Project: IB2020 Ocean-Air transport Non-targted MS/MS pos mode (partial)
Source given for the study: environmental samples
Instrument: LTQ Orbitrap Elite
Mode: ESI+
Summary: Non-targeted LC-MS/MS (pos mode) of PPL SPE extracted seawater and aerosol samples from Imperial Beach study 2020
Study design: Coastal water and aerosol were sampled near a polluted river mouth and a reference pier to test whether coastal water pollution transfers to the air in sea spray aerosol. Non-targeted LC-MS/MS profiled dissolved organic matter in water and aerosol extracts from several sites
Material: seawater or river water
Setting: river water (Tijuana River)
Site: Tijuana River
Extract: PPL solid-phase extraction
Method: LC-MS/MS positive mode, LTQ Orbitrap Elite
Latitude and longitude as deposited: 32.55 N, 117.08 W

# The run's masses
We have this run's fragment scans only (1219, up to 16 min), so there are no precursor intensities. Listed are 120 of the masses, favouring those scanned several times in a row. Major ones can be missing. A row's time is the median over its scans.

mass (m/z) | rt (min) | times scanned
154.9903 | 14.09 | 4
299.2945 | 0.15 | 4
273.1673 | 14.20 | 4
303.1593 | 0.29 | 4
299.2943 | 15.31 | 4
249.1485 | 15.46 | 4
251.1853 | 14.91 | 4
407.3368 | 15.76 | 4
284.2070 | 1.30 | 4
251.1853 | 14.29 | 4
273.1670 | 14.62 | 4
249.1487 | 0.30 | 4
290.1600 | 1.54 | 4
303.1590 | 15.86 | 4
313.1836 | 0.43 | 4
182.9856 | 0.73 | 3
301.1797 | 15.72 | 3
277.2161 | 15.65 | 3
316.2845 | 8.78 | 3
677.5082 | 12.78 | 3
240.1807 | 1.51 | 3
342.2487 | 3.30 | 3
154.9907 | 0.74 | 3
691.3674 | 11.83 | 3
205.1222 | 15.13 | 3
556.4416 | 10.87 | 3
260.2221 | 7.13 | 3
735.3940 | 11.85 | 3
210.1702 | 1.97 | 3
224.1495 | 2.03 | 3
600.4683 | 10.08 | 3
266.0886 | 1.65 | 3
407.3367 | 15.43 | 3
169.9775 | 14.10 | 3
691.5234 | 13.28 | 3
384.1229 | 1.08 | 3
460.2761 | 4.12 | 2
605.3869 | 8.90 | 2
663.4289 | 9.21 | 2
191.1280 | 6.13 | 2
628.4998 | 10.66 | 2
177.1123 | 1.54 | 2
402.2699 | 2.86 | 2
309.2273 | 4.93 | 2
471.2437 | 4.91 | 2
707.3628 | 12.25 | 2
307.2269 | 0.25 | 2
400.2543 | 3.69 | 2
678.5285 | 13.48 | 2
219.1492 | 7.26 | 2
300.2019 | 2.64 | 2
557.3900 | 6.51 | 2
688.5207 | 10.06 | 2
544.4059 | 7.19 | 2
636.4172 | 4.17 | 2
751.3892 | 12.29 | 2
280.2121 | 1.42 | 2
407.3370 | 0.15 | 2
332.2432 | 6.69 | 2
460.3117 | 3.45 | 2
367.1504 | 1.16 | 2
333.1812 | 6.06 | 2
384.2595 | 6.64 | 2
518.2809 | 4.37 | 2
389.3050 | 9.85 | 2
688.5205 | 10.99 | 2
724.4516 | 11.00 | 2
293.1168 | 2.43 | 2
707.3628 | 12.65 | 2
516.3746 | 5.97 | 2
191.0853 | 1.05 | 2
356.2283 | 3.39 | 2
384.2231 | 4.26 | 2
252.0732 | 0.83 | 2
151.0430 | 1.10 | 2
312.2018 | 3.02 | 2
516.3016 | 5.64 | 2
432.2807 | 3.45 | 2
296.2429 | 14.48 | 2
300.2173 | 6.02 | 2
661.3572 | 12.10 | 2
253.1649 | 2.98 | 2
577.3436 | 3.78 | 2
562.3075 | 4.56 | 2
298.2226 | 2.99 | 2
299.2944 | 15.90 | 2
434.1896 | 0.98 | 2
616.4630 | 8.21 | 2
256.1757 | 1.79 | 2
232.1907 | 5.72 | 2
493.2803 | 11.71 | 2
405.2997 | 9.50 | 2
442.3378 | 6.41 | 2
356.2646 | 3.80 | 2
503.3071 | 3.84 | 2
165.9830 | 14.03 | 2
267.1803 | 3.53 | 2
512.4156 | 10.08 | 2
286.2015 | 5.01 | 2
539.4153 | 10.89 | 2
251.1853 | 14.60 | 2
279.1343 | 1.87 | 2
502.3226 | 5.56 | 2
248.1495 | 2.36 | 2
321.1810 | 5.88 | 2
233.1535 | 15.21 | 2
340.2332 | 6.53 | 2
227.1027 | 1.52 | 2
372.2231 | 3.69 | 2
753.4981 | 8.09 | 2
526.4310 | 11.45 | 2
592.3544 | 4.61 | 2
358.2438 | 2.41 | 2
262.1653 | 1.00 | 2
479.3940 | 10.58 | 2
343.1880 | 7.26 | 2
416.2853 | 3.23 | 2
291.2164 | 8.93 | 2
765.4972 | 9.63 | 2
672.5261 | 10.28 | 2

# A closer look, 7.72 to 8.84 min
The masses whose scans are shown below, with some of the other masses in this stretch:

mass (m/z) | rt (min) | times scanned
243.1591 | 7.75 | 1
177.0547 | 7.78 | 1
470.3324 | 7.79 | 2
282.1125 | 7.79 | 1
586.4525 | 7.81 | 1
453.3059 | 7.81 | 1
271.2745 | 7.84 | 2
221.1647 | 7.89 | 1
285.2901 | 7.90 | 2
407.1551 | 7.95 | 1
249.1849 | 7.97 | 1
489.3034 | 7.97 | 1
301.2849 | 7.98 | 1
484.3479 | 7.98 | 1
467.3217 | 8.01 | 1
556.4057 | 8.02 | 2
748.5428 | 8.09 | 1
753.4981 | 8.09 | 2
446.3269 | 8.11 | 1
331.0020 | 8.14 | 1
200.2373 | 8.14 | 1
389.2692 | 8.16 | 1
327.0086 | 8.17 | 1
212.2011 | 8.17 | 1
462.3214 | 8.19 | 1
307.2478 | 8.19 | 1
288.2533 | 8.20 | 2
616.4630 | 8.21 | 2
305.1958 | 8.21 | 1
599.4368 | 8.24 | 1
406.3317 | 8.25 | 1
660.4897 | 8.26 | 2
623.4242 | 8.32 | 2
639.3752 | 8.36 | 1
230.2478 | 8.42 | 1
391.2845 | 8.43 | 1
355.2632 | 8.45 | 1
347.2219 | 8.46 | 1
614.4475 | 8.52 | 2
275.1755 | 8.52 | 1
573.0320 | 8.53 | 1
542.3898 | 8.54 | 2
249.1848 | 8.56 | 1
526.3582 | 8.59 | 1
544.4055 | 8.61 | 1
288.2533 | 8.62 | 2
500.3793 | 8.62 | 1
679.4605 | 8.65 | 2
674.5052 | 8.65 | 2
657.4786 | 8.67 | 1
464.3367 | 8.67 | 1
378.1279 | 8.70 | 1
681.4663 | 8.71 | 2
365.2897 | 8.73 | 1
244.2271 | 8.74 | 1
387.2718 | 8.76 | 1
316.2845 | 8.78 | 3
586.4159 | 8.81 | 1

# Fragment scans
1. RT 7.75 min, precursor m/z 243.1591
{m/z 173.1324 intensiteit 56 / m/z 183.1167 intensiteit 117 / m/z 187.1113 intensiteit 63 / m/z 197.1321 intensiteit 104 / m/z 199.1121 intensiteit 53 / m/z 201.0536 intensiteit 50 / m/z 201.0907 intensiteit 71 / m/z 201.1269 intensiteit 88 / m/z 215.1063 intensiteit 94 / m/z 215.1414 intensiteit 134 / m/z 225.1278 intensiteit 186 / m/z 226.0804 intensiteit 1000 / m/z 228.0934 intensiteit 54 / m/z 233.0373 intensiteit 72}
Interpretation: Composition C13H23O4+; not identified further. A better scan would help confirm this.

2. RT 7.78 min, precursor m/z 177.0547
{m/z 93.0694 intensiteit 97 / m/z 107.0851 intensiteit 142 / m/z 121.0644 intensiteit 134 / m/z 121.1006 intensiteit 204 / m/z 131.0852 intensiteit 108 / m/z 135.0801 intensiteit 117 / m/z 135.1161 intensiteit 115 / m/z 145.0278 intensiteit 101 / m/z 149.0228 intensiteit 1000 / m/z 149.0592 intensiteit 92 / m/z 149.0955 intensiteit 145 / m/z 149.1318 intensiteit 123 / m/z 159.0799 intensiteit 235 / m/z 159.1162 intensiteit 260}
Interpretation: Composition C10H9O3+; not identified further.

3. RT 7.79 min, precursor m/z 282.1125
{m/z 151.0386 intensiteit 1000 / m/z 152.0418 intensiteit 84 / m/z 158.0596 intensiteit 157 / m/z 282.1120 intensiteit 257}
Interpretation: Ion C17H16NO3+, likely [M+H]+ of C17H15NO3; structure open.
Peak formulas, by exact mass: 282.1120 = C17H16NO3+ precursor | 158.0596 = C10H8NO+ | 151.0386 = C8H7O3+

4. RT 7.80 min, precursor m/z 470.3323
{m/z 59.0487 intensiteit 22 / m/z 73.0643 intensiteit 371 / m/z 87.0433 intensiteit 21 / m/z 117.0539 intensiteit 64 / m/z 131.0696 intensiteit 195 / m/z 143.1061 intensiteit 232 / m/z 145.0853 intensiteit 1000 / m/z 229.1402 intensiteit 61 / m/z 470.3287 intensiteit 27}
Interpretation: Ion C22H48NO9+, likely [M+NH4]+ of C22H44O9; structure open.
Peak formulas, by exact mass: 470.3287 = C22H48NO9+ precursor | 145.0853 = C7H13O3+ | 143.1061 = C8H15O2+ | 131.0696 = C6H11O3+ | 117.0539 = C5H9O3+ | 73.0643 = C4H9O+
Structure candidates for C22H44O9 [M+NH4]+, most likely first: CCOC(=O)CCOCCOCCOCCOCCOCCOCCOCC(C)CC 13% | CCCCCOCCOCCOCCOCCOCCOCCOCCC(=O)OCC 5% | other 82%

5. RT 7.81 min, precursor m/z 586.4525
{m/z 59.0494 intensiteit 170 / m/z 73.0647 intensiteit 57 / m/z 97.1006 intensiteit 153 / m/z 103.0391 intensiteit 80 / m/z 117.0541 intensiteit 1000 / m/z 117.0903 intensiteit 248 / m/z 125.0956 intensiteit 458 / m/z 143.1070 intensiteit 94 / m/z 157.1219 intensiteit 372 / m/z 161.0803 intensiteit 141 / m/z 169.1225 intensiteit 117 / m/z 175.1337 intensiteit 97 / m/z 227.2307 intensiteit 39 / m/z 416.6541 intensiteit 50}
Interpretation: Ion C29H64NO10+, likely [M+NH4]+ of C29H60O10; structure open. Class: Organooxygen compounds. A better scan would help confirm this.
Peak formulas, by exact mass: 161.0803 = C7H13O4+ | 157.1219 = C9H17O2+ | 143.1070 = C8H15O2+ | 125.0956 = C8H13O+ | 117.0903 = C6H13O2+ | 117.0541 = C5H9O3+ | 103.0391 = C4H7O3+ | 97.1006 = C7H13+ | 73.0647 = C4H9O+ | 59.0494 = C3H7O+
Structure candidates for C29H60O10 [M+NH4]+, most likely first: CCOC(C)COC(C)COC(C)COC(C)COC(C)COC(C)COC(C)COC(C)COC(C)CO 6% | CCOCC(C)OCC(C)OCC(C)OCC(C)OCC(C)OCC(C)OCC(C)OCC(C)OCC(C)O 4% | other 90%

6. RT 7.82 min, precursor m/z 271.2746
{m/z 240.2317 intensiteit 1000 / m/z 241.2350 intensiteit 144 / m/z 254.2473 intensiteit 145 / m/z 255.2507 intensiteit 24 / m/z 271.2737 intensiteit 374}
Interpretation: Ion C16H35N2O+, likely [M+H]+ of C16H34N2O; structure open.
Peak formulas, by exact mass: 271.2737 = C16H35N2O+ precursor | 254.2473 = C16H32NO+ (loss of NH3) | 240.2317 = C15H30NO+ (loss of CH5N)

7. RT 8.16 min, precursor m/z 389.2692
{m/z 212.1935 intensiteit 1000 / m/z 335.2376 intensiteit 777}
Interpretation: Composition C24H37O4+; not identified further. A better scan would help confirm this.

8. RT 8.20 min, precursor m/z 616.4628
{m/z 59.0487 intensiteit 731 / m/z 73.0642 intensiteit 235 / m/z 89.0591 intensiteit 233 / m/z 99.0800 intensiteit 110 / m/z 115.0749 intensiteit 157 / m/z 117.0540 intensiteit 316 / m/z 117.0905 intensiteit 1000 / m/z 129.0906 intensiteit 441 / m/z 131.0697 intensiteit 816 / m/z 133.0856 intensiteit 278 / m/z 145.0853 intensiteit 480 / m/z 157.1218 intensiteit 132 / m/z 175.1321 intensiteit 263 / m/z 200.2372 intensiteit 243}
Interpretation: Composition C30H66NO11+; not identified further. Class: Organooxygen compounds.
Peak formulas, by exact mass: 200.2372 = C13H30N+ | 175.1321 = C9H19O3+ | 157.1218 = C9H17O2+ | 145.0853 = C7H13O3+ | 131.0697 = C6H11O3+ | 129.0906 = C7H13O2+ | 117.0905 = C6H13O2+ | 117.0540 = C5H9O3+ | 115.0749 = C6H11O2+ | 99.0800 = C6H11O+ | 89.0591 = C4H9O2+ | 73.0642 = C4H9O+ | 59.0487 = C3H7O+

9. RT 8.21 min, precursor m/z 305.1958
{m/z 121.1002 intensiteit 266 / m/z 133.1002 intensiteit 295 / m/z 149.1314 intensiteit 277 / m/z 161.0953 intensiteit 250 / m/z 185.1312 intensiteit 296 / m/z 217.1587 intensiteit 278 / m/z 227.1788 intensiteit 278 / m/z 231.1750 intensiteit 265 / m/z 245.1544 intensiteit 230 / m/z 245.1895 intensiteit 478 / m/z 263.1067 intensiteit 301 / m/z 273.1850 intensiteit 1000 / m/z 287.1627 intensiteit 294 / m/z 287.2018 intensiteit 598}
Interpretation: Best ion formula, uncertain: C15H29O6+. Another ion of the same compound would help confirm this.

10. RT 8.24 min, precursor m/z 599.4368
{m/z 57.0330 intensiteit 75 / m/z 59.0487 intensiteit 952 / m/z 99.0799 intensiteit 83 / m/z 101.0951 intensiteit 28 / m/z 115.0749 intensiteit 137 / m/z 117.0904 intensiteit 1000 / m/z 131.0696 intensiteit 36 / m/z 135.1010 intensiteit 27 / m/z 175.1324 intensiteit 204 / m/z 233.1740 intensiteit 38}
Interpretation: Neutral formula C30H62O11 ([M+H]+); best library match PPG (10), SMILES CC(O)COC(C)COC(C)COC(C)COC(C)COC(C)COC(C)COC(C)COC(C)COC(C)CO.
Peak formulas, by exact mass: 233.1740 = C12H25O4+ | 175.1324 = C9H19O3+ | 117.0904 = C6H13O2+ | 115.0749 = C6H11O2+ | 101.0951 = C6H13O+ | 99.0799 = C6H11O+ | 59.0487 = C3H7O+ | 57.0330 = C3H5O+

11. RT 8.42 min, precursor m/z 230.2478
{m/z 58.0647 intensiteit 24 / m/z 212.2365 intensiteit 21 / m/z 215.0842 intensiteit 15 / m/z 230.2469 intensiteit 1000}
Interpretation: Ion C14H32NO+, likely [M+H]+ of C14H31NO; structure open.
Peak formulas, by exact mass: 230.2469 = C14H32NO+ precursor | 212.2365 = C14H30N+ (loss of H2O) | 58.0647 = C3H8N+
Structure candidates for C14H31NO [M+H]+, most likely first: 12-(dimethylamino)dodecan-6-ol, CCCCCC(O)CCCCCCN(C)C 10% | CCCCCCCCC(CN(C)C)C(C)O (in silico) 7% | 1-(dimethylamino)dodecan-3-ol, CCCCCCCCCC(O)CCN(C)C 4% | CCCCCCCC(O)C(CC)CN(C)C (in silico) 3% | other 76%

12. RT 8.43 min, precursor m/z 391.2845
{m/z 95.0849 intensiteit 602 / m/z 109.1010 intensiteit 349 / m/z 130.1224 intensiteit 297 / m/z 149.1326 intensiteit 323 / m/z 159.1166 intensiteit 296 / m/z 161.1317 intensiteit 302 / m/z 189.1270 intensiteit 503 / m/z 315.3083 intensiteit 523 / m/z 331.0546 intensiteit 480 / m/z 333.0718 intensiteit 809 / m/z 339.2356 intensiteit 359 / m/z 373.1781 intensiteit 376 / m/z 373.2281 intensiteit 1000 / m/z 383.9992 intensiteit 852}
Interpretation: Best ion formula, uncertain: C24H39O4+.

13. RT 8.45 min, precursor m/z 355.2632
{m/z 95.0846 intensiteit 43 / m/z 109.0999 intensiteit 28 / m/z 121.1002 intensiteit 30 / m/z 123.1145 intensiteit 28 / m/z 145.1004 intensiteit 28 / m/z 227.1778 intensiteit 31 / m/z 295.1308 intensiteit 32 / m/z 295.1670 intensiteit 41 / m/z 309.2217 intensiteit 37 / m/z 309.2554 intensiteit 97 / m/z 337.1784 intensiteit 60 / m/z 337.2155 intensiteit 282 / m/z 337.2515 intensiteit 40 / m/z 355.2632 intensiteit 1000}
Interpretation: Best ion formula, uncertain: C24H35O2+.

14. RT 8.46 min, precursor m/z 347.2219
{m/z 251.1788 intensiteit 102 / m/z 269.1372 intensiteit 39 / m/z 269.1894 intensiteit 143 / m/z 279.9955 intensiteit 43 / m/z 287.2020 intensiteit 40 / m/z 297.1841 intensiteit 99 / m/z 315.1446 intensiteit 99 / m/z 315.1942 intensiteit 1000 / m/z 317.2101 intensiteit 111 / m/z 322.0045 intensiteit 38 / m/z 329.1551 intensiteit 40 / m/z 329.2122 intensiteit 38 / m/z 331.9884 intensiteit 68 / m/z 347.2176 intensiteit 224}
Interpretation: Ion C21H31O4+, likely [M+H]+ of C21H30O4; structure open.
Peak formulas, by exact mass: 347.2176 = C21H31O4+ precursor | 317.2101 = C20H29O3+ (loss of CH2O) | 315.1942 = C20H27O3+ (loss of CH4O) | 297.1841 = C20H25O2+ | 269.1894 = C19H25O+ (loss of C2H6O3) | 251.1788 = C19H23+
Structure candidates for C21H30O4 [M+H]+, most likely first: C=C1C(=O)C23CCC4C(C)(C(=O)OC)CCCC4(C)C2CCC1(O)C3 14% | C=C1C(=O)C23CCC1CC2C12CCCC(C)(COC1OC)C2CC3O 13% | C=C1C(=O)C23CCC4C(C)(C(=O)O)CCCC4(C)C2CCC1(OC)C3 (in silico) 6% | other 67%

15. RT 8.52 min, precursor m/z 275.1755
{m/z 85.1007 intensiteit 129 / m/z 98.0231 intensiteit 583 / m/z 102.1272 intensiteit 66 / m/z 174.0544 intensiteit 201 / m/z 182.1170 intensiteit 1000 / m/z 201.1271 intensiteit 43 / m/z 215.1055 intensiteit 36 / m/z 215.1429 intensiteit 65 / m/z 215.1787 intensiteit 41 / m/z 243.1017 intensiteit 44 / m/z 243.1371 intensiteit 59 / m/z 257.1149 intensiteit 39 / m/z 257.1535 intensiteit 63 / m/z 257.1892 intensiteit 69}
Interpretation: Ion C16H23N2O2+, likely [M+H]+ of C16H22N2O2; structure open. Class: Benzene and substituted derivatives.
Peak formulas, by exact mass: 215.1429 = C15H19O+ (loss of CH4N2O) | 201.1271 = C14H17O+ (loss of C2H6N2O) | 182.1170 = C10H16NO2+ (loss of C6H7N) | 174.0544 = C10H8NO2+ | 102.1272 = C6H16N+ | 98.0231 = C4H4NO2+ | 85.1007 = C6H13+

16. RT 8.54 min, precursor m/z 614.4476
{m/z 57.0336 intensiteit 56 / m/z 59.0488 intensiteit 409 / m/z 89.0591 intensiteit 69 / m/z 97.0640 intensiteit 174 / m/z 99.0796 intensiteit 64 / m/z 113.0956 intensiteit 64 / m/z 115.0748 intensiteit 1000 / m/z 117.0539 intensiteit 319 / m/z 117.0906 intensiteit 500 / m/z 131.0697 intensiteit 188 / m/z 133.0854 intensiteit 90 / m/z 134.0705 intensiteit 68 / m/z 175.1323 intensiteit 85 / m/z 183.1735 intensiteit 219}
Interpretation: Ion C30H64NO11+, likely [M+NH4]+ of C30H60O11; structure open. Class: Organooxygen compounds.
Peak formulas, by exact mass: 183.1735 = C12H23O+ | 175.1323 = C9H19O3+ | 131.0697 = C6H11O3+ | 117.0906 = C6H13O2+ | 117.0539 = C5H9O3+ | 115.0748 = C6H11O2+ | 113.0956 = C7H13O+ | 99.0796 = C6H11O+ | 97.0640 = C6H9O+ | 89.0591 = C4H9O2+ | 59.0488 = C3H7O+ | 57.0336 = C3H5O+
Structure candidates for C30H60O11 [M+NH4]+, most likely first: CC(O)COC(C)COC(C)COC(C)COC(C)COC(C)COC(C)COC(C)COC(C)COCC1CO1 (in silico) 13% | other 87%

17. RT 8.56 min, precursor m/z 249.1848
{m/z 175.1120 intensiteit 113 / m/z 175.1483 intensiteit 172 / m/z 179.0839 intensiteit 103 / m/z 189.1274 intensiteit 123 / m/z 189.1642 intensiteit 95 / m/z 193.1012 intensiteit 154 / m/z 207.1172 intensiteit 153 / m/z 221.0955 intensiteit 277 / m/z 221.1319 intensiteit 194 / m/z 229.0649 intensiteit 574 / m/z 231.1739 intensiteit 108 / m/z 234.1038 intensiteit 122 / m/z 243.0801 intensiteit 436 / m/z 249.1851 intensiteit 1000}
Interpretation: Composition C16H25O2+; not identified further. A better scan would help confirm this.

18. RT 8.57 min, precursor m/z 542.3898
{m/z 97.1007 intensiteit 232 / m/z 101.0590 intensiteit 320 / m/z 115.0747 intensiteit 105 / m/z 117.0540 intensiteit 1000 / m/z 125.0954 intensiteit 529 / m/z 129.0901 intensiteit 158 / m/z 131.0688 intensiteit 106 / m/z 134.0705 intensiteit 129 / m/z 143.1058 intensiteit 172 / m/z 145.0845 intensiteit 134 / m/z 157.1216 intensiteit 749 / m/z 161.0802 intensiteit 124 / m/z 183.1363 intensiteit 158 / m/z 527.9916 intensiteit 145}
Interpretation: Ion C26H56NO10+, likely [M+NH4]+ of C26H52O10; structure open. A better scan would help confirm this.
Peak formulas, by exact mass: 183.1363 = C11H19O2+ | 161.0802 = C7H13O4+ | 157.1216 = C9H17O2+ | 145.0845 = C7H13O3+ | 143.1058 = C8H15O2+ | 131.0688 = C6H11O3+ | 129.0901 = C7H13O2+ | 125.0954 = C8H13O+ | 117.0540 = C5H9O3+ | 115.0747 = C6H11O2+ | 101.0590 = C5H9O2+ | 97.1007 = C7H13+
Structure candidates for C26H52O10 [M+NH4]+, most likely first: CC(=O)OCC(C)OCC(C)OCC(C)OCC(C)OCC(C)OCC(C)OCC(C)OCC(C)O (in silico) 11% | CC(=O)OCCCOCCCOCCCOCCCOCCCOCCCOCCCOCCCO 6% | other 83%

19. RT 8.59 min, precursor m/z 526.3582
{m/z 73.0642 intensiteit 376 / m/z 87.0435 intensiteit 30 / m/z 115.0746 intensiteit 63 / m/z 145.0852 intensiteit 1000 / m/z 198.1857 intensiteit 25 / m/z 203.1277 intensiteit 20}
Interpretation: Best ion formula, uncertain: C25H52NO10+.
Peak formulas, by exact mass: 145.0852 = C7H13O3+ | 115.0746 = C6H11O2+ | 73.0642 = C4H9O+

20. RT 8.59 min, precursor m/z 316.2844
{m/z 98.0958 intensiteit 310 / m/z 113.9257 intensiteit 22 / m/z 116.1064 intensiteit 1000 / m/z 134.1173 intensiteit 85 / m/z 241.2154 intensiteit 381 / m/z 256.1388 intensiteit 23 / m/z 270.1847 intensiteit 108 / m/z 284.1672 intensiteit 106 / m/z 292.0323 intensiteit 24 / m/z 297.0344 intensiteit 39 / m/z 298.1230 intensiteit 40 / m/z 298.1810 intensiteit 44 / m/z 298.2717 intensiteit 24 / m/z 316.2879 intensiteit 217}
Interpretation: Tentatively N,N-bis(2-hydroxyethyl)tetradecanamide, CCCCCCCCCCCCCC(=O)N(CCO)CCO or a related isomer (C18H37NO3, [M+H]+). Class: Fatty Acyls. A better scan would help confirm this.
Peak formulas, by exact mass: 241.2154 = C15H29O2+ (loss of C3H9NO) | 134.1173 = C6H16NO2+ | 116.1064 = C6H14NO+ | 98.0958 = C6H12N+

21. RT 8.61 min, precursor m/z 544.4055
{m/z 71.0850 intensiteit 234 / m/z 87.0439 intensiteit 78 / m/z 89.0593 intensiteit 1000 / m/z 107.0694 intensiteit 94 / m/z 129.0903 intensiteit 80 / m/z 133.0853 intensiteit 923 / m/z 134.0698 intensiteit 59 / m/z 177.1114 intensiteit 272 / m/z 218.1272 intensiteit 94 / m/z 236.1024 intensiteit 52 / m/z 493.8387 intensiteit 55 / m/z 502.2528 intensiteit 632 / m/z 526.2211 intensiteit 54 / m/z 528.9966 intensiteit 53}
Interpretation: Ion C26H58NO10+, likely [M+NH4]+ of C26H54O10; structure open. Class: Organooxygen compounds. A better scan would help confirm this.
Peak formulas, by exact mass: 177.1114 = C8H17O4+ | 129.0903 = C7H13O2+ | 107.0694 = C4H11O3+ | 89.0593 = C4H9O2+ | 87.0439 = C4H7O2+ | 71.0850 = C5H11+
Structure candidates for C26H54O10 [M+NH4]+, most likely first: CCCCCCCCOCCOCCOCCOCCOCCOCCOCCOCCOCCO 28% | other 72%

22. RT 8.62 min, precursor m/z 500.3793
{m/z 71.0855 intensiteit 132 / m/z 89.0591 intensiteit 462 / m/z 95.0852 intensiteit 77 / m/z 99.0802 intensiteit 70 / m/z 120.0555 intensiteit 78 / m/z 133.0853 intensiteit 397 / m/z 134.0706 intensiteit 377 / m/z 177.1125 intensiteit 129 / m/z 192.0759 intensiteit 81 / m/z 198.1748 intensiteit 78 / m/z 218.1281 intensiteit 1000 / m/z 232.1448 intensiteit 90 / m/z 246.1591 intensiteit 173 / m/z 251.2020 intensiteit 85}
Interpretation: Composition C24H54NO9+; not identified further. A better scan would help confirm this.

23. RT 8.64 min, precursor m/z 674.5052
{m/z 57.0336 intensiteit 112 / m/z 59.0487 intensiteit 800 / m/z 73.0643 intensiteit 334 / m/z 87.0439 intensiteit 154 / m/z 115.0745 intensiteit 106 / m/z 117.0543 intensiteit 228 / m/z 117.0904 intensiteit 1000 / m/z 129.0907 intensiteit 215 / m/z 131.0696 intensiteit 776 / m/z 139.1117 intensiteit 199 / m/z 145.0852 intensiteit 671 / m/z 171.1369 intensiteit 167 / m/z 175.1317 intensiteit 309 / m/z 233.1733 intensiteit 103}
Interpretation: Likely PPG (11), CC(O)COC(C)COC(C)COC(C)COC(C)COC(C)COC(C)COC(C)COC(C)COC(C)COC(C)CO (C33H68O12, [M+NH4]+).
Peak formulas, by exact mass: 233.1733 = C12H25O4+ | 175.1317 = C9H19O3+ | 171.1369 = C10H19O2+ | 145.0852 = C7H13O3+ | 139.1117 = C9H15O+ | 131.0696 = C6H11O3+ | 129.0907 = C7H13O2+ | 117.0904 = C6H13O2+ | 117.0543 = C5H9O3+ | 115.0745 = C6H11O2+ | 87.0439 = C4H7O2+ | 73.0643 = C4H9O+ | 59.0487 = C3H7O+ | 57.0336 = C3H5O+
Structure candidates for C33H68O12 [M+NH4]+, most likely first: PPG (11), CC(O)COC(C)COC(C)COC(C)COC(C)COC(C)COC(C)COC(C)COC(C)COC(C)COC(C)CO 78% | other 22%

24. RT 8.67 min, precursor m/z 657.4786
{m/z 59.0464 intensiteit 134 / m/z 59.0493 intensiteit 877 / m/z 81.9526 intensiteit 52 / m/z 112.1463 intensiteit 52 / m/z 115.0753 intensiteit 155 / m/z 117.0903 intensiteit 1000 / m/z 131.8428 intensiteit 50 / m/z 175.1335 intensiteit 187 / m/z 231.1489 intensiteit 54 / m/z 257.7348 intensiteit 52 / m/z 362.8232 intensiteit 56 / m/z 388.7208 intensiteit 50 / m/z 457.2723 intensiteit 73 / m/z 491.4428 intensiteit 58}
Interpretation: Elutes with scan 23, and together they fit one molecule, C33H68O12, as [M+NH4]+ there and [M+H]+ here. [M+H]+ of C33H68O12; best candidate, uncertain: PPG (11), CC(O)COC(C)COC(C)COC(C)COC(C)COC(C)COC(C)COC(C)COC(C)COC(C)COC(C)CO. A better scan would help confirm this.
Peak formulas, by exact mass: 491.4428 = C32H59O3+ | 117.0903 = C6H13O2+ | 115.0753 = C6H11O2+ | 59.0493 = C3H7O+
Structure candidates for C33H68O12 [M+H]+, most likely first: PPG (11), CC(O)COC(C)COC(C)COC(C)COC(C)COC(C)COC(C)COC(C)COC(C)COC(C)COC(C)CO 55% | other 45%

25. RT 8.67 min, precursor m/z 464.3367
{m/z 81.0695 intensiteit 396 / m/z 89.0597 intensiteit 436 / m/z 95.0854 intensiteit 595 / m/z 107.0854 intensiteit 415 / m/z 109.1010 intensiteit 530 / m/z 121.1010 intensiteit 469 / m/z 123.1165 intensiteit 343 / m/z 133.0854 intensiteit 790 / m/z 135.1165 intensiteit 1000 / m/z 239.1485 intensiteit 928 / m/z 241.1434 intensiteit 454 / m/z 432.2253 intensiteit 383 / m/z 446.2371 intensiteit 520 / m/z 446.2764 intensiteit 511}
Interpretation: Best ion formula, uncertain: C27H46NO5+.
Peak formulas, by exact mass: 135.1165 = C10H15+ | 123.1165 = C9H15+ | 121.1010 = C9H13+ | 109.1010 = C8H13+ | 107.0854 = C8H11+ | 95.0854 = C7H11+ | 81.0695 = C6H9+

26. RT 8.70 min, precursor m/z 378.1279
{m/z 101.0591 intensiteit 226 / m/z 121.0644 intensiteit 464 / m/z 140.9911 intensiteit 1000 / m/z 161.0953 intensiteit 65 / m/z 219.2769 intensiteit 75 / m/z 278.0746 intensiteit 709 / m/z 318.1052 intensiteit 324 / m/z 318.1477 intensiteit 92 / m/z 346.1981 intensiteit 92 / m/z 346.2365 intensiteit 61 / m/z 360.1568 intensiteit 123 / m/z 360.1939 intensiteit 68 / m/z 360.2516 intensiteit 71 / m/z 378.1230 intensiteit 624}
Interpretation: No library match. No formula scored well. Neutral losses: C2H4O2 to 318.1052. Fragments with one fitting formula: 121.0644 C8H9O+, 101.0591 C5H9O2+.

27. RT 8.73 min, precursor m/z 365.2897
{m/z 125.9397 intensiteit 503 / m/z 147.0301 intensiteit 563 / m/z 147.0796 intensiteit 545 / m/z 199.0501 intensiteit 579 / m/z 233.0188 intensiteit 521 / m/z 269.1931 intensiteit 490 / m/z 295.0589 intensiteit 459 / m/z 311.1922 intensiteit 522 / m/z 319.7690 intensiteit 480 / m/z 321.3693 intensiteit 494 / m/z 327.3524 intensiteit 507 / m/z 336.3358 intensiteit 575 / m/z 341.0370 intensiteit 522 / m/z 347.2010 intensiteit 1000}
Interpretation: Composition C19H41O6+; not identified further. A better scan would help confirm this.

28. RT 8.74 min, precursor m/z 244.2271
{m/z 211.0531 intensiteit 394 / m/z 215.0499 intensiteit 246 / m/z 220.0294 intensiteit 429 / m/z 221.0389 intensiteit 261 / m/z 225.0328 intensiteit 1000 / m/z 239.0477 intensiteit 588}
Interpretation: Best ion formula, uncertain: C14H30NO2+. A better scan would help confirm this.

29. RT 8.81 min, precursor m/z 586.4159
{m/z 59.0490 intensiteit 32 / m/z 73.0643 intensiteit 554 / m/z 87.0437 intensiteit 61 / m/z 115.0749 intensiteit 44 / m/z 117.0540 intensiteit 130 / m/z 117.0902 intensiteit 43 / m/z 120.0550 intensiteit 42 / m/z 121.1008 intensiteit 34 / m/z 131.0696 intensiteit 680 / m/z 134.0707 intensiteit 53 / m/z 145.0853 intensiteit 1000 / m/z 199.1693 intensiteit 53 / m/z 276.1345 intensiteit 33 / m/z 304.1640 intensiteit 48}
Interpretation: Ion C28H60NO11+, likely [M+NH4]+ of C28H56O11; structure open.
Peak formulas, by exact mass: 199.1693 = C12H23O2+ | 145.0853 = C7H13O3+ | 131.0696 = C6H11O3+ | 117.0902 = C6H13O2+ | 117.0540 = C5H9O3+ | 115.0749 = C6H11O2+ | 87.0437 = C4H7O2+ | 73.0643 = C4H9O+
Structure candidates for C28H56O11 [M+NH4]+, most likely first: CCCCCCCOCCOCCOCCOCCOCCOCCOCCOCCOCCC(=O)OCC 30% | other 70%

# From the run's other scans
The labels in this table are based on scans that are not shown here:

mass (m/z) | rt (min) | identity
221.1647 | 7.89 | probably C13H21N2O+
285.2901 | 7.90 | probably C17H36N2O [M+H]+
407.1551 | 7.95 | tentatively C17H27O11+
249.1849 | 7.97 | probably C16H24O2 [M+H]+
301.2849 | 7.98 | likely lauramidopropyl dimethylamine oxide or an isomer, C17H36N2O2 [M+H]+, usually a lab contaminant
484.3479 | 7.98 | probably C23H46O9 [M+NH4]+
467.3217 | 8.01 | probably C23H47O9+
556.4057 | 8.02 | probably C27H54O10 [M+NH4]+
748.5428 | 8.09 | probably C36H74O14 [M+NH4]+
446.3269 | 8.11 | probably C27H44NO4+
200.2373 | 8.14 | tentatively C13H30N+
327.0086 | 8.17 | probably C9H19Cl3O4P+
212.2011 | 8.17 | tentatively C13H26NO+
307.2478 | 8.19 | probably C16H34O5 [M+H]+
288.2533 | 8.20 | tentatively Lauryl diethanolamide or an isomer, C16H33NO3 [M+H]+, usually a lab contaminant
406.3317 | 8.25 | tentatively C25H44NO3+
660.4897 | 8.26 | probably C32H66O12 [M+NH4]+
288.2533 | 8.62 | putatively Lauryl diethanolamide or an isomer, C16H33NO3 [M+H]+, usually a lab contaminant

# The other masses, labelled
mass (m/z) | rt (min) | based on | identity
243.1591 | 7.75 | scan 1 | probably C13H23O4+
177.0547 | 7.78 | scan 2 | probably C10H9O3+
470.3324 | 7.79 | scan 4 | probably C22H44O9 [M+NH4]+
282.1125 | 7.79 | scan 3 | probably C17H15NO3 [M+H]+
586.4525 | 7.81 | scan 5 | probably C29H60O10 [M+NH4]+
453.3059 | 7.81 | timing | probably [M+H]+ of the molecule that gives 470.3324 (C22H44O9)
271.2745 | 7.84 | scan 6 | probably C16H34N2O [M+H]+
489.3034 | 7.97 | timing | probably [M+Na]+ of the molecule that gives 484.3479 (C23H46O9)
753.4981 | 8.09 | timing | probably [M+Na]+ of the molecule that gives 748.5428 (C36H74O14)
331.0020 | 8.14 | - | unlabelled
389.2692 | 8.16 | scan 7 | probably C24H37O4+
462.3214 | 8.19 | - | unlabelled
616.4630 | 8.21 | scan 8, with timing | probably [M+NH4]+ of the molecule that gives 599.4368 (putatively PPG (10)), usually a lab contaminant
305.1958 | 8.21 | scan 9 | tentatively C15H29O6+
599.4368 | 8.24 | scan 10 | putatively PPG (10), C30H62O11 [M+H]+, usually a lab contaminant
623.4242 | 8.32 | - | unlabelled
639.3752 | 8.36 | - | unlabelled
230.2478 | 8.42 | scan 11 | probably C14H31NO [M+H]+
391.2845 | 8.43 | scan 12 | tentatively C24H39O4+
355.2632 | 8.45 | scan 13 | tentatively C24H35O2+
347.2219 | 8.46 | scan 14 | probably C21H30O4 [M+H]+
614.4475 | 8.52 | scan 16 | probably C30H60O11 [M+NH4]+
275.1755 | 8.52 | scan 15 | probably C16H22N2O2 [M+H]+
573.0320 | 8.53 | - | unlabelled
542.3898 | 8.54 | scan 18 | probably C26H52O10 [M+NH4]+
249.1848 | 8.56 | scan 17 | probably C16H25O2+
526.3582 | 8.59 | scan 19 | tentatively C25H52NO10+
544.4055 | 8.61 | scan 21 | probably C26H54O10 [M+NH4]+
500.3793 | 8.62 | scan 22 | probably C24H54NO9+
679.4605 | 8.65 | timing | probably [M+Na]+ of the molecule that gives 674.5052 (likely PPG (11)), usually a lab contaminant
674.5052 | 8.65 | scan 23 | likely PPG (11), C33H68O12 [M+NH4]+, usually a lab contaminant
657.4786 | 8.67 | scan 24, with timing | probably [M+H]+ of the molecule that gives 674.5052 (likely PPG (11)), usually a lab contaminant
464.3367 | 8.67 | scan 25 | tentatively C27H46NO5+
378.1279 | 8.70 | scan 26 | unlabelled
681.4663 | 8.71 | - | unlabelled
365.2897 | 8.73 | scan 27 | probably C19H41O6+
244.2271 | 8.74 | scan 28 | tentatively C14H30NO2+
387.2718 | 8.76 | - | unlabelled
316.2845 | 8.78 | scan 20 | tentatively N,N-bis(2-hydroxyethyl)tetradecanamide or an isomer, C18H37NO3 [M+H]+, usually a lab contaminant
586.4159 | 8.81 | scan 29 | probably C28H56O11 [M+NH4]+

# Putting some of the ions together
- At 7.79 min, 2 masses probably come from one molecule, C22H44O9: 470.3324 [M+NH4]+ and 453.3059 [M+H]+.
- At 7.98 min, 2 masses probably come from one molecule, C23H46O9: 484.3479 [M+NH4]+ and 489.3034 [M+Na]+.
- At 8.09 min, 2 masses probably come from one molecule, C36H74O14: 748.5428 [M+NH4]+ and 753.4981 [M+Na]+.
- At 8.24 min, 2 masses probably come from one molecule, putatively PPG (10) (C30H62O11), usually a lab contaminant: 599.4368 [M+H]+ and 616.4630 [M+NH4]+.
- At 8.65 min, 3 masses probably come from one molecule, likely PPG (11) (C33H68O12), usually a lab contaminant: 674.5052 [M+NH4]+, 657.4786 [M+H]+ and 679.4605 [M+Na]+.